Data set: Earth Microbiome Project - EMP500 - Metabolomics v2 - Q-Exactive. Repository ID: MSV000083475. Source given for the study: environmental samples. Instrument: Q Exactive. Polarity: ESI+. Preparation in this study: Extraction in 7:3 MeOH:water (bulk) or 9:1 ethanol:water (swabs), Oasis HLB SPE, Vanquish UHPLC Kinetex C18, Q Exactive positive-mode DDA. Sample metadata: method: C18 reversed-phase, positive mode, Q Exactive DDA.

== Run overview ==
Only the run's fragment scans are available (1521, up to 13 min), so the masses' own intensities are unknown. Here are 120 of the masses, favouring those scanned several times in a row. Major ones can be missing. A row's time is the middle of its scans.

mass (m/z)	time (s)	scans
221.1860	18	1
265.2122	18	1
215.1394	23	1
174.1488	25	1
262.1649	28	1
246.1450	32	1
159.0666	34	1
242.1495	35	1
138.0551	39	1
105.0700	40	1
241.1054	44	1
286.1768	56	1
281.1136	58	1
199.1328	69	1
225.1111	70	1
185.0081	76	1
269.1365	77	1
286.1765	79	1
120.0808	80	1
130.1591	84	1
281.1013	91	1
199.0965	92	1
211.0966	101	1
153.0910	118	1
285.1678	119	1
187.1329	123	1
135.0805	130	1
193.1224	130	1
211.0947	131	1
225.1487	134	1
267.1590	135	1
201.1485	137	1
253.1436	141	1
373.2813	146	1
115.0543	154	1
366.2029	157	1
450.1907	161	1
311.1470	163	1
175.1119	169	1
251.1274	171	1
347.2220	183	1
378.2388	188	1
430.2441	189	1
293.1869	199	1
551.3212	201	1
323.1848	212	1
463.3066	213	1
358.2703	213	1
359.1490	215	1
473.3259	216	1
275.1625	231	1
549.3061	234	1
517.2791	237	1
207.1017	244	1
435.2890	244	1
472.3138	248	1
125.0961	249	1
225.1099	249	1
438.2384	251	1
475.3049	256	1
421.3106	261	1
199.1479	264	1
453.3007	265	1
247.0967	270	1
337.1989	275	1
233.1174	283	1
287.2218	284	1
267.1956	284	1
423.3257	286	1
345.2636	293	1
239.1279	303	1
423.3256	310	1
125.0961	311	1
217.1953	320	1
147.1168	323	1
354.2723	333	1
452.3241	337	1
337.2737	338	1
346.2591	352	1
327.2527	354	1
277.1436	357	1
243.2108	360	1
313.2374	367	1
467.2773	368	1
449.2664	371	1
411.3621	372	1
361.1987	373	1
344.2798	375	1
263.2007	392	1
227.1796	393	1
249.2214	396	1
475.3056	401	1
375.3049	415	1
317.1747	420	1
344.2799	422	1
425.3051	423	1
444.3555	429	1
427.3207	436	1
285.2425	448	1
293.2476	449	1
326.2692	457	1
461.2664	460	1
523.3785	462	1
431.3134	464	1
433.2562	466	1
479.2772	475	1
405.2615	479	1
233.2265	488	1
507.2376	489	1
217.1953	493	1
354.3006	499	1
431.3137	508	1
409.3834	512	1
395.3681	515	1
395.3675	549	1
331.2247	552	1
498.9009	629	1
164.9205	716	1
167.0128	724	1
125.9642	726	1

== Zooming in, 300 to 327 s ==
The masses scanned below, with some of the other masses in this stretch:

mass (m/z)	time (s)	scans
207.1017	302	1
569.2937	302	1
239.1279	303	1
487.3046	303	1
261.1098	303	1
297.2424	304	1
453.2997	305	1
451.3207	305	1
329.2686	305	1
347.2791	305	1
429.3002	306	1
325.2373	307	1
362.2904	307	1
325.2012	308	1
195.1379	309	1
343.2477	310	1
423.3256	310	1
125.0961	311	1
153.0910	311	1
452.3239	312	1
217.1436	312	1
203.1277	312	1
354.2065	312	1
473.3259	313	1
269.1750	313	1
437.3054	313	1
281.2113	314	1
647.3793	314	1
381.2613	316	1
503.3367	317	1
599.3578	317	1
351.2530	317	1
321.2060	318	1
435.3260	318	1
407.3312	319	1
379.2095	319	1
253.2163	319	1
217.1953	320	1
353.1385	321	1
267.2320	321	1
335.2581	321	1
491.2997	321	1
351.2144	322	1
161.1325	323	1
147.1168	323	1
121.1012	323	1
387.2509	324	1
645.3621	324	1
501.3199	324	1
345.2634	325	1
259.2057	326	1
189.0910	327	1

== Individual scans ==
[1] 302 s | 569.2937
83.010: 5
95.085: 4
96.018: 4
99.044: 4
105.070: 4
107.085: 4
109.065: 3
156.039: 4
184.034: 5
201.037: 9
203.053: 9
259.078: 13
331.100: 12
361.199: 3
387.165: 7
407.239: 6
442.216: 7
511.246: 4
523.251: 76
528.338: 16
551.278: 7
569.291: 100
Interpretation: Tentative composition C27H46NaO11+.
Peak formulas, by exact mass: 569.291 C27H46NaO11+ precursor; 523.251 C25H40NaO10+ (C2H6O lost); 387.165 C18H27O9+ (C9H19NaO2 lost); 361.199 C19H30NaO5+; 331.100 C12H20NaO9+; 259.078 C9H16NaO7+; 203.053 C6H12NaO6+; 201.037 C6H10NaO6+; 109.065 C7H9O+; 107.085 C8H11+; 105.070 C8H9+; 99.044 C5H7O2+; 95.085 C7H11+; 83.010 C2H4NaO2+

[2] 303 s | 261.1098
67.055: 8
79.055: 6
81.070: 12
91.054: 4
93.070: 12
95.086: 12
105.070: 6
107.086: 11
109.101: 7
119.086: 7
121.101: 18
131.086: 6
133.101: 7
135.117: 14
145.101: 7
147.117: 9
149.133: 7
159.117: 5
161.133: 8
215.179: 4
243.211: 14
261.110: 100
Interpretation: Ion C13H18NaO4+, likely [M+Na]+ of C13H18O4; structure open.
Peak formulas, by exact mass: 261.110 C13H18NaO4+ precursor; 149.133 C11H17+ (C2HNaO4 lost); 119.086 C9H11+ (C4H7NaO4 lost); 109.101 C8H13+ (C5H5NaO4 lost); 107.086 C8H11+ (C5H7NaO4 lost); 105.070 C8H9+ (C5H9NaO4 lost); 95.086 C7H11+ (C6H7NaO4 lost); 93.070 C7H9+ (C6H9NaO4 lost); 91.054 C7H7+ (C6H11NaO4 lost); 81.070 C6H9+ (C7H9NaO4 lost); 79.055 C6H7+ (C7H11NaO4 lost); 67.055 C5H7+ (C8H11NaO4 lost)

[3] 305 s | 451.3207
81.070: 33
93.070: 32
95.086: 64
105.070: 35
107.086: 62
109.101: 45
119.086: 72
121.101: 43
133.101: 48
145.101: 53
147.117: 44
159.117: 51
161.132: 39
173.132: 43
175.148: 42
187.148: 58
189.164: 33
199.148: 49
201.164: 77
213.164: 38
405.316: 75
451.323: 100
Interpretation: The ion is C30H43O3+. Likely class: Prenol lipids.
Peak formulas, by exact mass: 451.323 C30H43O3+ precursor; 405.316 C29H41O+ (CH2O2 lost); 213.164 C16H21+; 201.164 C15H21+; 199.148 C15H19+; 189.164 C14H21+; 187.148 C14H19+; 175.148 C13H19+; 119.086 C9H11+; 109.101 C8H13+; 107.086 C8H11+; 105.070 C8H9+; 95.086 C7H11+; 93.070 C7H9+; 81.070 C6H9+

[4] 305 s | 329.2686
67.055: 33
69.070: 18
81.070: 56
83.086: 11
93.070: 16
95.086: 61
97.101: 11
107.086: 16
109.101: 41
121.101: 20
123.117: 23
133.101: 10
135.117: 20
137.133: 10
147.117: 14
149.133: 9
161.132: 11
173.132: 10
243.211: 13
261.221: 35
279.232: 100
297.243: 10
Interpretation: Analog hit: FA 18:1;O methyl ester | [M+H-H2O]+ | delta +34.0055 | +H2O2. That gives C19H37O4+. Likely change: two hydroxyls across a double bond. The link is tentative.
Peak formulas, by exact mass: 297.243 C18H33O3+ (CH4O lost); 279.232 C18H31O2+; 149.133 C11H17+; 137.133 C10H17+ (C9H20O4 lost); 123.117 C9H15+; 109.101 C8H13+; 107.086 C8H11+; 97.101 C7H13+; 95.086 C7H11+; 93.070 C7H9+; 83.086 C6H11+; 81.070 C6H9+; 69.070 C5H9+; 67.055 C5H7+

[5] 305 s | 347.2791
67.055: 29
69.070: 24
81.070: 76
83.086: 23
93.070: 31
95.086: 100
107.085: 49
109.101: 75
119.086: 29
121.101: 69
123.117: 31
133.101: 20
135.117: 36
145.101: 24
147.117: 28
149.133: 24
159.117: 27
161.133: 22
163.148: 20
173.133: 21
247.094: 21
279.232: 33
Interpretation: Ion C19H39O5+, likely [M+H]+ of C19H38O5; structure open. Likely class: Fatty Acyls.
Possible structures for C19H38O5 [M+H]+ (probability): methyl 9,10,18-trihydroxyoctadecanoate, COC(=O)CCCCCCCC(O)C(O)CCCCCCCCO 0.04; 9,18-dihydroxy-10-methoxyoctadecanoic acid, COC(CCCCCCCCO)C(O)CCCCCCCC(=O)O 0.04; 10,18-dihydroxy-9-methoxyoctadecanoic acid, COC(CCCCCCCC(=O)O)C(O)CCCCCCCCO 0.04; not listed 0.88
Peak formulas, by exact mass: 279.232 C18H31O2+; 163.148 C12H19+; 149.133 C11H17+; 123.117 C9H15+; 119.086 C9H11+; 109.101 C8H13+; 107.085 C8H11+; 95.086 C7H11+; 93.070 C7H9+; 83.086 C6H11+; 81.070 C6H9+; 69.070 C5H9+; 67.055 C5H7+

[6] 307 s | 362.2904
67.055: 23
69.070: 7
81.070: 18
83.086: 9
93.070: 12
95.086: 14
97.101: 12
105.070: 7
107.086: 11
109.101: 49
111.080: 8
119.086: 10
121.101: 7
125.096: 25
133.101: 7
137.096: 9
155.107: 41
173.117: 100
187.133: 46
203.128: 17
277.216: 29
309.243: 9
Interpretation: Ion C19H40NO5+, likely [M+NH4]+ of C19H36O5; structure open. Likely class: Fatty Acyls.
Peak formulas, by exact mass: 309.243 C19H33O3+ (2 H2O + NH3 lost); 277.216 C18H29O2+; 203.128 C10H19O4+ (C9H21NO lost); 187.133 C10H19O3+ (C9H21NO2 lost); 155.107 C9H15O2+; 137.096 C9H13O+; 125.096 C8H13O+; 119.086 C9H11+; 111.080 C7H11O+; 109.101 C8H13+; 107.086 C8H11+; 105.070 C8H9+; 97.101 C7H13+; 95.086 C7H11+; 93.070 C7H9+; 83.086 C6H11+; 81.070 C6H9+; 69.070 C5H9+; 67.055 C5H7+

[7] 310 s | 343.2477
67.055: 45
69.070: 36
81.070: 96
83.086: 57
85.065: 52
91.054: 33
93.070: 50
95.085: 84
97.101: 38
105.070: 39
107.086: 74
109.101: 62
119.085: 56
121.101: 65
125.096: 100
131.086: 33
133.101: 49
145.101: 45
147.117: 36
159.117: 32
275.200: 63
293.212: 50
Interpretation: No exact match. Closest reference: FA 18:2;O ([M+H]+ 297.2424), shifted by +46.0055 (+CH2O2). Ion C19H35O5+, neutral C19H34O5. The scaffold is a hypothesis.
Peak formulas, by exact mass: 125.096 C8H13O+; 119.085 C9H11+; 109.101 C8H13+; 107.086 C8H11+; 105.070 C8H9+; 97.101 C7H13+; 95.085 C7H11+; 93.070 C7H9+; 91.054 C7H7+; 85.065 C5H9O+; 83.086 C6H11+; 81.070 C6H9+; 69.070 C5H9+; 67.055 C5H7+

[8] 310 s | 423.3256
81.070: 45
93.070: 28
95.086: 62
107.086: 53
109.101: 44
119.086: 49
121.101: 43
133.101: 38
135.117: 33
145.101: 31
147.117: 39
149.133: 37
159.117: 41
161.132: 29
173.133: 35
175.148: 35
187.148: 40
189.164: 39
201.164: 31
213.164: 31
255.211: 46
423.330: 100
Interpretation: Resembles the [M+H-H2O]+ spectrum of enoxolone (CC1(C(=O)O)CCC2(C)CCC3(C)C(=CC(=O)C4C5(C)CCC(O)C(C)(C)C5CCC43C)C2C1, m/z 453.3363); the precursor differs by -CH2O. That gives C29H43O2+. The formula is firmer than the structure.
Peak formulas, by exact mass: 423.330 C29H43O2+ precursor; 255.211 C19H27+ (C10H16O2 lost); 201.164 C15H21+; 189.164 C14H21+; 187.148 C14H19+; 175.148 C13H19+; 149.133 C11H17+; 119.086 C9H11+; 109.101 C8H13+; 107.086 C8H11+; 95.086 C7H11+; 93.070 C7H9+; 81.070 C6H9+

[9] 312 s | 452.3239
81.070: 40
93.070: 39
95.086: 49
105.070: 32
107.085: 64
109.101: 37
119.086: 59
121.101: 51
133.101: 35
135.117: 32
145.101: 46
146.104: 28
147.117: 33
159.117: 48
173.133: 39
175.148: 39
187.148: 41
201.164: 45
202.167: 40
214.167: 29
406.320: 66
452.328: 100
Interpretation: The ion is C30H43O3+. What was isolated is the M+1 isotope of that ion.

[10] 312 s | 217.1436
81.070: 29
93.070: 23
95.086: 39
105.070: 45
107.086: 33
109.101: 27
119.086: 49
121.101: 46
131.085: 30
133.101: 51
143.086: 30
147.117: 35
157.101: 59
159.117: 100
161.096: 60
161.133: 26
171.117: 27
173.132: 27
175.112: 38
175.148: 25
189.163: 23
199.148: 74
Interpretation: Tentative composition C11H21O4+.

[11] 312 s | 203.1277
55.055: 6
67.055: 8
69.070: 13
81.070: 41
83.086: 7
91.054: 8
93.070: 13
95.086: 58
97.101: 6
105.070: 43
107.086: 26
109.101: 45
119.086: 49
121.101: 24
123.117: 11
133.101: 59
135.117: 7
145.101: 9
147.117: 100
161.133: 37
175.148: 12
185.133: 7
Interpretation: Ion C10H19O4+, likely [M+H]+ of C10H18O4; structure open.
Peak formulas, by exact mass: 123.117 C9H15+ (CH4O4 lost); 119.086 C9H11+; 109.101 C8H13+ (C2H6O4 lost); 107.086 C8H11+; 105.070 C8H9+; 97.101 C7H13+ (C3H6O4 lost); 95.086 C7H11+ (C3H8O4 lost); 93.070 C7H9+; 91.054 C7H7+; 83.086 C6H11+ (C4H8O4 lost); 81.070 C6H9+ (C4H10O4 lost); 69.070 C5H9+ (C5H10O4 lost); 67.055 C5H7+ (C5H12O4 lost); 55.055 C4H7+ (C6H12O4 lost)

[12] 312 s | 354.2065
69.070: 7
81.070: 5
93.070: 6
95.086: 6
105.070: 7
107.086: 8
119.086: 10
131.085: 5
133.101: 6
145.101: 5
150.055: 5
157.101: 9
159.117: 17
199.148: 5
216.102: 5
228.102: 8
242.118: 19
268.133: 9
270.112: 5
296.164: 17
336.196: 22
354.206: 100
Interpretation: The ion is C22H28NO3+.
Peak formulas, by exact mass: 354.206 C22H28NO3+ precursor; 336.196 C22H26NO2+ (H2O lost); 296.164 C19H22NO2+ (C3H6O lost); 270.112 C16H16NO3+ (C6H12 lost); 268.133 C17H18NO2+ (C5H10O lost); 242.118 C15H16NO2+ (C7H12O lost); 228.102 C14H14NO2+ (C8H14O lost); 216.102 C13H14NO2+ (C9H14O lost); 199.148 C15H19+ (C7H9NO3 lost); 157.101 C12H13+ (C10H15NO3 lost); 150.055 C8H8NO2+; 119.086 C9H11+; 107.086 C8H11+; 105.070 C8H9+; 95.086 C7H11+; 93.070 C7H9+; 81.070 C6H9+; 69.070 C5H9+

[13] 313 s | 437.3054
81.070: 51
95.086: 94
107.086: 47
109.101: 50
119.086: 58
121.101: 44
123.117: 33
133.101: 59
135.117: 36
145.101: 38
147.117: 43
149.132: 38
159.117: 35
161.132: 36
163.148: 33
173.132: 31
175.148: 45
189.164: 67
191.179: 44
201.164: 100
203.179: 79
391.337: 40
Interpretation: The ion is C29H41O3+.
Peak formulas, by exact mass: 203.179 C15H23+; 201.164 C15H21+; 191.179 C14H23+; 189.164 C14H21+; 175.148 C13H19+; 163.148 C12H19+; 149.132 C11H17+; 123.117 C9H15+; 119.086 C9H11+; 109.101 C8H13+; 107.086 C8H11+; 95.086 C7H11+; 81.070 C6H9+

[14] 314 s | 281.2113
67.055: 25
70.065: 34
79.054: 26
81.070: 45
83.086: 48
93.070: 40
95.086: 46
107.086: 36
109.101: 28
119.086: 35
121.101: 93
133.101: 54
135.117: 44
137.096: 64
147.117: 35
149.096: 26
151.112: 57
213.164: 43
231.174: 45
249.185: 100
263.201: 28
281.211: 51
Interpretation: Losses from the precursor: H2O to 263.201, CH4O to 249.185. Fragments with one fitting formula: 151.112 C10H15O+, 149.096 C10H13O+, 137.096 C9H13O+, 119.086 C9H11+, 109.101 C8H13+, 107.086 C8H11+, 95.086 C7H11+, 93.070 C7H9+, 83.086 C6H11+, 81.070 C6H9+, 79.054 C6H7+, 70.065 C4H8N+, 67.055 C5H7+.

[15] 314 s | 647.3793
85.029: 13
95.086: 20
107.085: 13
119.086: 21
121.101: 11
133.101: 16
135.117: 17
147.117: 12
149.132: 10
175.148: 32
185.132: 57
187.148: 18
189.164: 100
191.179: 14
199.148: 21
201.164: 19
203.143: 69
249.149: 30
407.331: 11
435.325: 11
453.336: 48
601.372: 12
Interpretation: The ion is C36H55O10+.
Peak formulas, by exact mass: 601.372 C35H53O8+ (CH2O2 lost); 453.336 C30H45O3+ (C6H10O7 lost); 435.325 C30H43O2+; 407.331 C29H43O+; 249.149 C15H21O3+; 203.143 C14H19O+; 201.164 C15H21+; 199.148 C15H19+; 191.179 C14H23+; 189.164 C14H21+; 187.148 C14H19+; 185.132 C14H17+; 175.148 C13H19+; 149.132 C11H17+; 119.086 C9H11+; 107.085 C8H11+; 95.086 C7H11+; 85.029 C4H5O2+

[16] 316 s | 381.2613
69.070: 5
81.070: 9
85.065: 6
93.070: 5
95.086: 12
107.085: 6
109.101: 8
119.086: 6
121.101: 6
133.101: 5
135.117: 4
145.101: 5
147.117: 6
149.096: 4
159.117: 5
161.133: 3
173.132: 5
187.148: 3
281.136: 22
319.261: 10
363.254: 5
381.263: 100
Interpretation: Tentative composition C20H38NaO5+. A better scan would help confirm this.
Peak formulas, by exact mass: 381.263 C20H38NaO5+ precursor; 319.261 C19H36NaO2+ (CH2O3 lost); 281.136 C13H22NaO5+ (C7H16 lost); 187.148 C14H19+; 149.096 C10H13O+; 119.086 C9H11+; 109.101 C8H13+; 107.085 C8H11+; 95.086 C7H11+; 93.070 C7H9+; 85.065 C5H9O+; 81.070 C6H9+; 69.070 C5H9+

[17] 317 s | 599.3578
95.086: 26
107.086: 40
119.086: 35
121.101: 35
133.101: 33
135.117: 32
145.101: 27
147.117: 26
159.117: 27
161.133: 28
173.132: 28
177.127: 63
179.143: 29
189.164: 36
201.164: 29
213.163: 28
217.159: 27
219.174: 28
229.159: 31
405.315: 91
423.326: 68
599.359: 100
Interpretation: Tentative composition C35H51O8+.
Peak formulas, by exact mass: 599.359 C35H51O8+ precursor; 423.326 C29H43O2+ (C6H8O6 lost); 405.315 C29H41O+ (C6H10O7 lost); 229.159 C16H21O+; 219.174 C15H23O+; 217.159 C15H21O+; 213.163 C16H21+; 201.164 C15H21+; 189.164 C14H21+; 179.143 C12H19O+; 177.127 C12H17O+; 119.086 C9H11+; 107.086 C8H11+; 95.086 C7H11+

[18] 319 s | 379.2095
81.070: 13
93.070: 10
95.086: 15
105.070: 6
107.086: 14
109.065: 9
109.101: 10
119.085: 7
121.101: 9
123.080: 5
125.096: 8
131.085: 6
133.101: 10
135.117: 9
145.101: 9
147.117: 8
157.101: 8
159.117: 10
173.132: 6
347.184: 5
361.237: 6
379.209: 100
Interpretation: Ion C19H32NaO6+, likely [M+Na]+ of C19H32O6; structure open.
Possible structures for C19H32O6 [M+Na]+ (probability): CCCCCC(C=CC1C2CC(OO2)C1CCCCC(=O)OC)OO 0.20; CCC=CCC(OO)C1CC(C=CCCCCCCC(=O)OC)OO1 0.04; CCC1C2CC(OO2)C1C=CC(CCCCCCCC(=O)OC)OO 0.03; not listed 0.73
Peak formulas, by exact mass: 379.209 C19H32NaO6+ precursor; 347.184 C18H28NaO5+ (CH4O lost); 157.101 C12H13+; 125.096 C8H13O+; 123.080 C8H11O+; 119.085 C9H11+; 109.101 C8H13+; 109.065 C7H9O+; 107.086 C8H11+; 105.070 C8H9+; 95.086 C7H11+; 93.070 C7H9+; 81.070 C6H9+

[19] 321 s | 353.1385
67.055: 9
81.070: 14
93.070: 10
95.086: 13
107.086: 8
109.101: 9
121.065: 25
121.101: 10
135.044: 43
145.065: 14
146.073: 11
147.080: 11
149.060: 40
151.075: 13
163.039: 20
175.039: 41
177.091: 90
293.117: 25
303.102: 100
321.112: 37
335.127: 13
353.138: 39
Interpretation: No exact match. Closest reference: arctigenin, COc1cc(CC2C(=O)OCC2Cc2ccc(OC)c(OC)c2)ccc1O ([M+H-H2O]+ 355.1540), shifted by -2.0157 (-H2). Ion formula C21H21O5+. The formula is firmer than the structure.
Peak formulas, by exact mass: 353.138 C21H21O5+ precursor; 335.127 C21H19O4+ (H2O lost); 321.112 C20H17O4+ (CH4O lost); 303.102 C20H15O3+; 293.117 C19H17O3+ (C2H4O2 lost); 177.091 C11H13O2+ (C10H8O3 lost); 175.039 C10H7O3+ (C11H14O2 lost); 163.039 C9H7O3+ (C12H14O2 lost); 151.075 C9H11O2+; 149.060 C9H9O2+; 147.080 C10H11O+; 146.073 C10H10O+•; 145.065 C10H9O+; 135.044 C8H7O2+; 121.065 C8H9O+

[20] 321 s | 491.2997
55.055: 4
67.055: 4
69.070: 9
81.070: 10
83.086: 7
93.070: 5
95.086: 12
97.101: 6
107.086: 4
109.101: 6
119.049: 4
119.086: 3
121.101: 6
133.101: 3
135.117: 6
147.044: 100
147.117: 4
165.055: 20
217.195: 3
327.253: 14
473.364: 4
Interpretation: The ion is C28H43O7+.
Peak formulas, by exact mass: 327.253 C19H35O4+ (C9H8O3 lost); 165.055 C9H9O3+; 147.044 C9H7O2+; 109.101 C8H13+; 97.101 C7H13+; 95.086 C7H11+; 93.070 C7H9+; 83.086 C6H11+; 81.070 C6H9+; 69.070 C5H9+; 67.055 C5H7+; 55.055 C4H7+

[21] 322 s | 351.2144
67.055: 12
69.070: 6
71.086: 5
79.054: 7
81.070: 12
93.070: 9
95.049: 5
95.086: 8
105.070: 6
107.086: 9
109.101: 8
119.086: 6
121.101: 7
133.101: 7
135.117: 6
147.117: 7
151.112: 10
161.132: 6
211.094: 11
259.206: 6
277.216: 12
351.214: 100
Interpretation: The ion is C18H32NaO5+. Another ion of the same compound would help confirm this.
Peak formulas, by exact mass: 351.214 C18H32NaO5+ precursor; 277.216 C18H29O2+; 259.206 C18H27O+; 211.094 C9H16NaO4+ (C9H16O lost); 151.112 C10H15O+; 119.086 C9H11+; 109.101 C8H13+; 107.086 C8H11+; 105.070 C8H9+; 95.086 C7H11+; 95.049 C6H7O+; 93.070 C7H9+; 81.070 C6H9+; 79.054 C6H7+; 71.086 C5H11+; 69.070 C5H9+; 67.055 C5H7+

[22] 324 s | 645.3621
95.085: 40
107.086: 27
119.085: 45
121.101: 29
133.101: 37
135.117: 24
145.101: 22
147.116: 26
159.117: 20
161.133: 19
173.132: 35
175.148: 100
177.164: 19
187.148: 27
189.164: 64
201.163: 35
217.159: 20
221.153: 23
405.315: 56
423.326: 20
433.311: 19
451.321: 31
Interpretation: Formula only (level 4): C36H52O10, [M+H]+.
Peak formulas, by exact mass: 451.321 C30H43O3+ (C6H10O7 lost); 433.311 C30H41O2+; 423.326 C29H43O2+; 405.315 C29H41O+; 221.153 C14H21O2+; 217.159 C15H21O+; 201.163 C15H21+; 189.164 C14H21+; 187.148 C14H19+; 177.164 C13H21+; 175.148 C13H19+; 119.085 C9H11+; 107.086 C8H11+; 95.085 C7H11+

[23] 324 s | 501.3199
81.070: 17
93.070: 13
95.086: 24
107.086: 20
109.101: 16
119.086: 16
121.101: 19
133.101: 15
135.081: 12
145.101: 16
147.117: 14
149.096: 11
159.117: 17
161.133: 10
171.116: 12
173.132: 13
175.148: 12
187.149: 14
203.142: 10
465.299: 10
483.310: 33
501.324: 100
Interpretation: Level 3: related to the [M+H]+ ion of a known compound, CC1(C(=O)O)CCC2(C)CCC3(C)C(=C2C1)CC(=O)C1C2(C)CCC(=O)C(C)(C)C2CCC13C, with +O2 (+31.9898 Da). Ion C30H45O6+, neutral C30H44O6. The link is tentative.
Peak formulas, by exact mass: 501.324 C30H45O6+ precursor; 483.310 C30H43O5+ (H2O lost); 187.149 C14H19+; 175.148 C13H19+; 171.116 C13H15+; 149.096 C10H13O+; 135.081 C9H11O+; 119.086 C9H11+; 109.101 C8H13+; 107.086 C8H11+; 95.086 C7H11+; 93.070 C7H9+; 81.070 C6H9+

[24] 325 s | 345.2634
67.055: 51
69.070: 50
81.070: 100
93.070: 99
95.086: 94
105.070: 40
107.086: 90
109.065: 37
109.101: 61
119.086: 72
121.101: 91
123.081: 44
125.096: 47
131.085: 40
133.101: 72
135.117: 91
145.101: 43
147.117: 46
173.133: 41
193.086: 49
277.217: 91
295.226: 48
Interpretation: Ion C19H37O5+, likely [M+H]+ of C19H36O5; structure open.
Peak formulas, by exact mass: 277.217 C18H29O2+; 125.096 C8H13O+; 123.081 C8H11O+; 119.086 C9H11+; 109.101 C8H13+; 109.065 C7H9O+; 107.086 C8H11+; 105.070 C8H9+; 95.086 C7H11+; 93.070 C7H9+; 81.070 C6H9+; 69.070 C5H9+; 67.055 C5H7+

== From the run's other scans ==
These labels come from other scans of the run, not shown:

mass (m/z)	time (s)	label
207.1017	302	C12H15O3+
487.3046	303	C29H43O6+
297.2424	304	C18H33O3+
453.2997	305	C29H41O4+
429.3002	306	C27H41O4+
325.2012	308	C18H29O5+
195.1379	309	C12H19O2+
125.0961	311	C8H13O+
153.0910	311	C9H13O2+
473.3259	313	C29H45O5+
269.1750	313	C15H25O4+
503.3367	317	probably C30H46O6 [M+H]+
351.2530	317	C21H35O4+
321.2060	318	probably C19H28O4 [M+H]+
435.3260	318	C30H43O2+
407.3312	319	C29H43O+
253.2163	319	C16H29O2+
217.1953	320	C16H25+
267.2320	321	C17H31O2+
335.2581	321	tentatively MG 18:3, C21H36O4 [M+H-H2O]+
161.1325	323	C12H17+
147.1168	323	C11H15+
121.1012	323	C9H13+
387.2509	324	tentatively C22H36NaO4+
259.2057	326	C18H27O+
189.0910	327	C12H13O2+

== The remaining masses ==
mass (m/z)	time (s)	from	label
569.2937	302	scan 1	tentatively C27H46NaO11+
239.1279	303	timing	probably [M+H]+ of the molecule that gives 261.1098 (C13H18O4)
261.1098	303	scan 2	probably C13H18O4 [M+Na]+
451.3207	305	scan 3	C30H43O3+
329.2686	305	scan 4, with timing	probably [M+H-H2O]+ of the molecule that gives 347.2791 (C19H38O5)
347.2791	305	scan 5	probably C19H38O5 [M+H]+
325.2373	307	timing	probably [M+H-H2O]+ of the molecule that gives 343.2477 (C19H34O5)
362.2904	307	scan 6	probably C19H36O5 [M+NH4]+
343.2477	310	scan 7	probably C19H34O5 [M+H]+
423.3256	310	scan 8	C29H43O2+
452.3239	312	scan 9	perhaps an isotope peak of C30H43O3+
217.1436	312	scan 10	tentatively C11H21O4+
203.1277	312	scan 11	probably C10H18O4 [M+H]+
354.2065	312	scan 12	C22H28NO3+
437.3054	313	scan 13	C29H41O3+
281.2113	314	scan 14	unassigned
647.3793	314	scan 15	C36H55O10+
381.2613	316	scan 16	tentatively C20H38NaO5+
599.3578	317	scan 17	tentatively C35H51O8+
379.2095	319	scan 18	probably C19H32O6 [M+Na]+
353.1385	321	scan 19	C21H21O5+
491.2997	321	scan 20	C28H43O7+
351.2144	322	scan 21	probably C18H32NaO5+
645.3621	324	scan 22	probably C36H52O10 [M+H]+
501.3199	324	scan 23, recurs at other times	probably C30H44O6 [M+H]+ (perhaps background, or a peak's tail)
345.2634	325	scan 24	probably C19H36O5 [M+H]+

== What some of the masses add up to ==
- At 303 s, 2 masses probably come from one molecule, C13H18O4: 261.1098 [M+Na]+ and 239.1279 [M+H]+.
- At 305 s, 2 masses probably come from one molecule, C19H38O5: 347.2791 [M+H]+ and 329.2686 [M+H-H2O]+.
- At 310 s, 2 masses probably come from one molecule, C19H34O5: 343.2477 [M+H]+ and 325.2373 [M+H-H2O]+.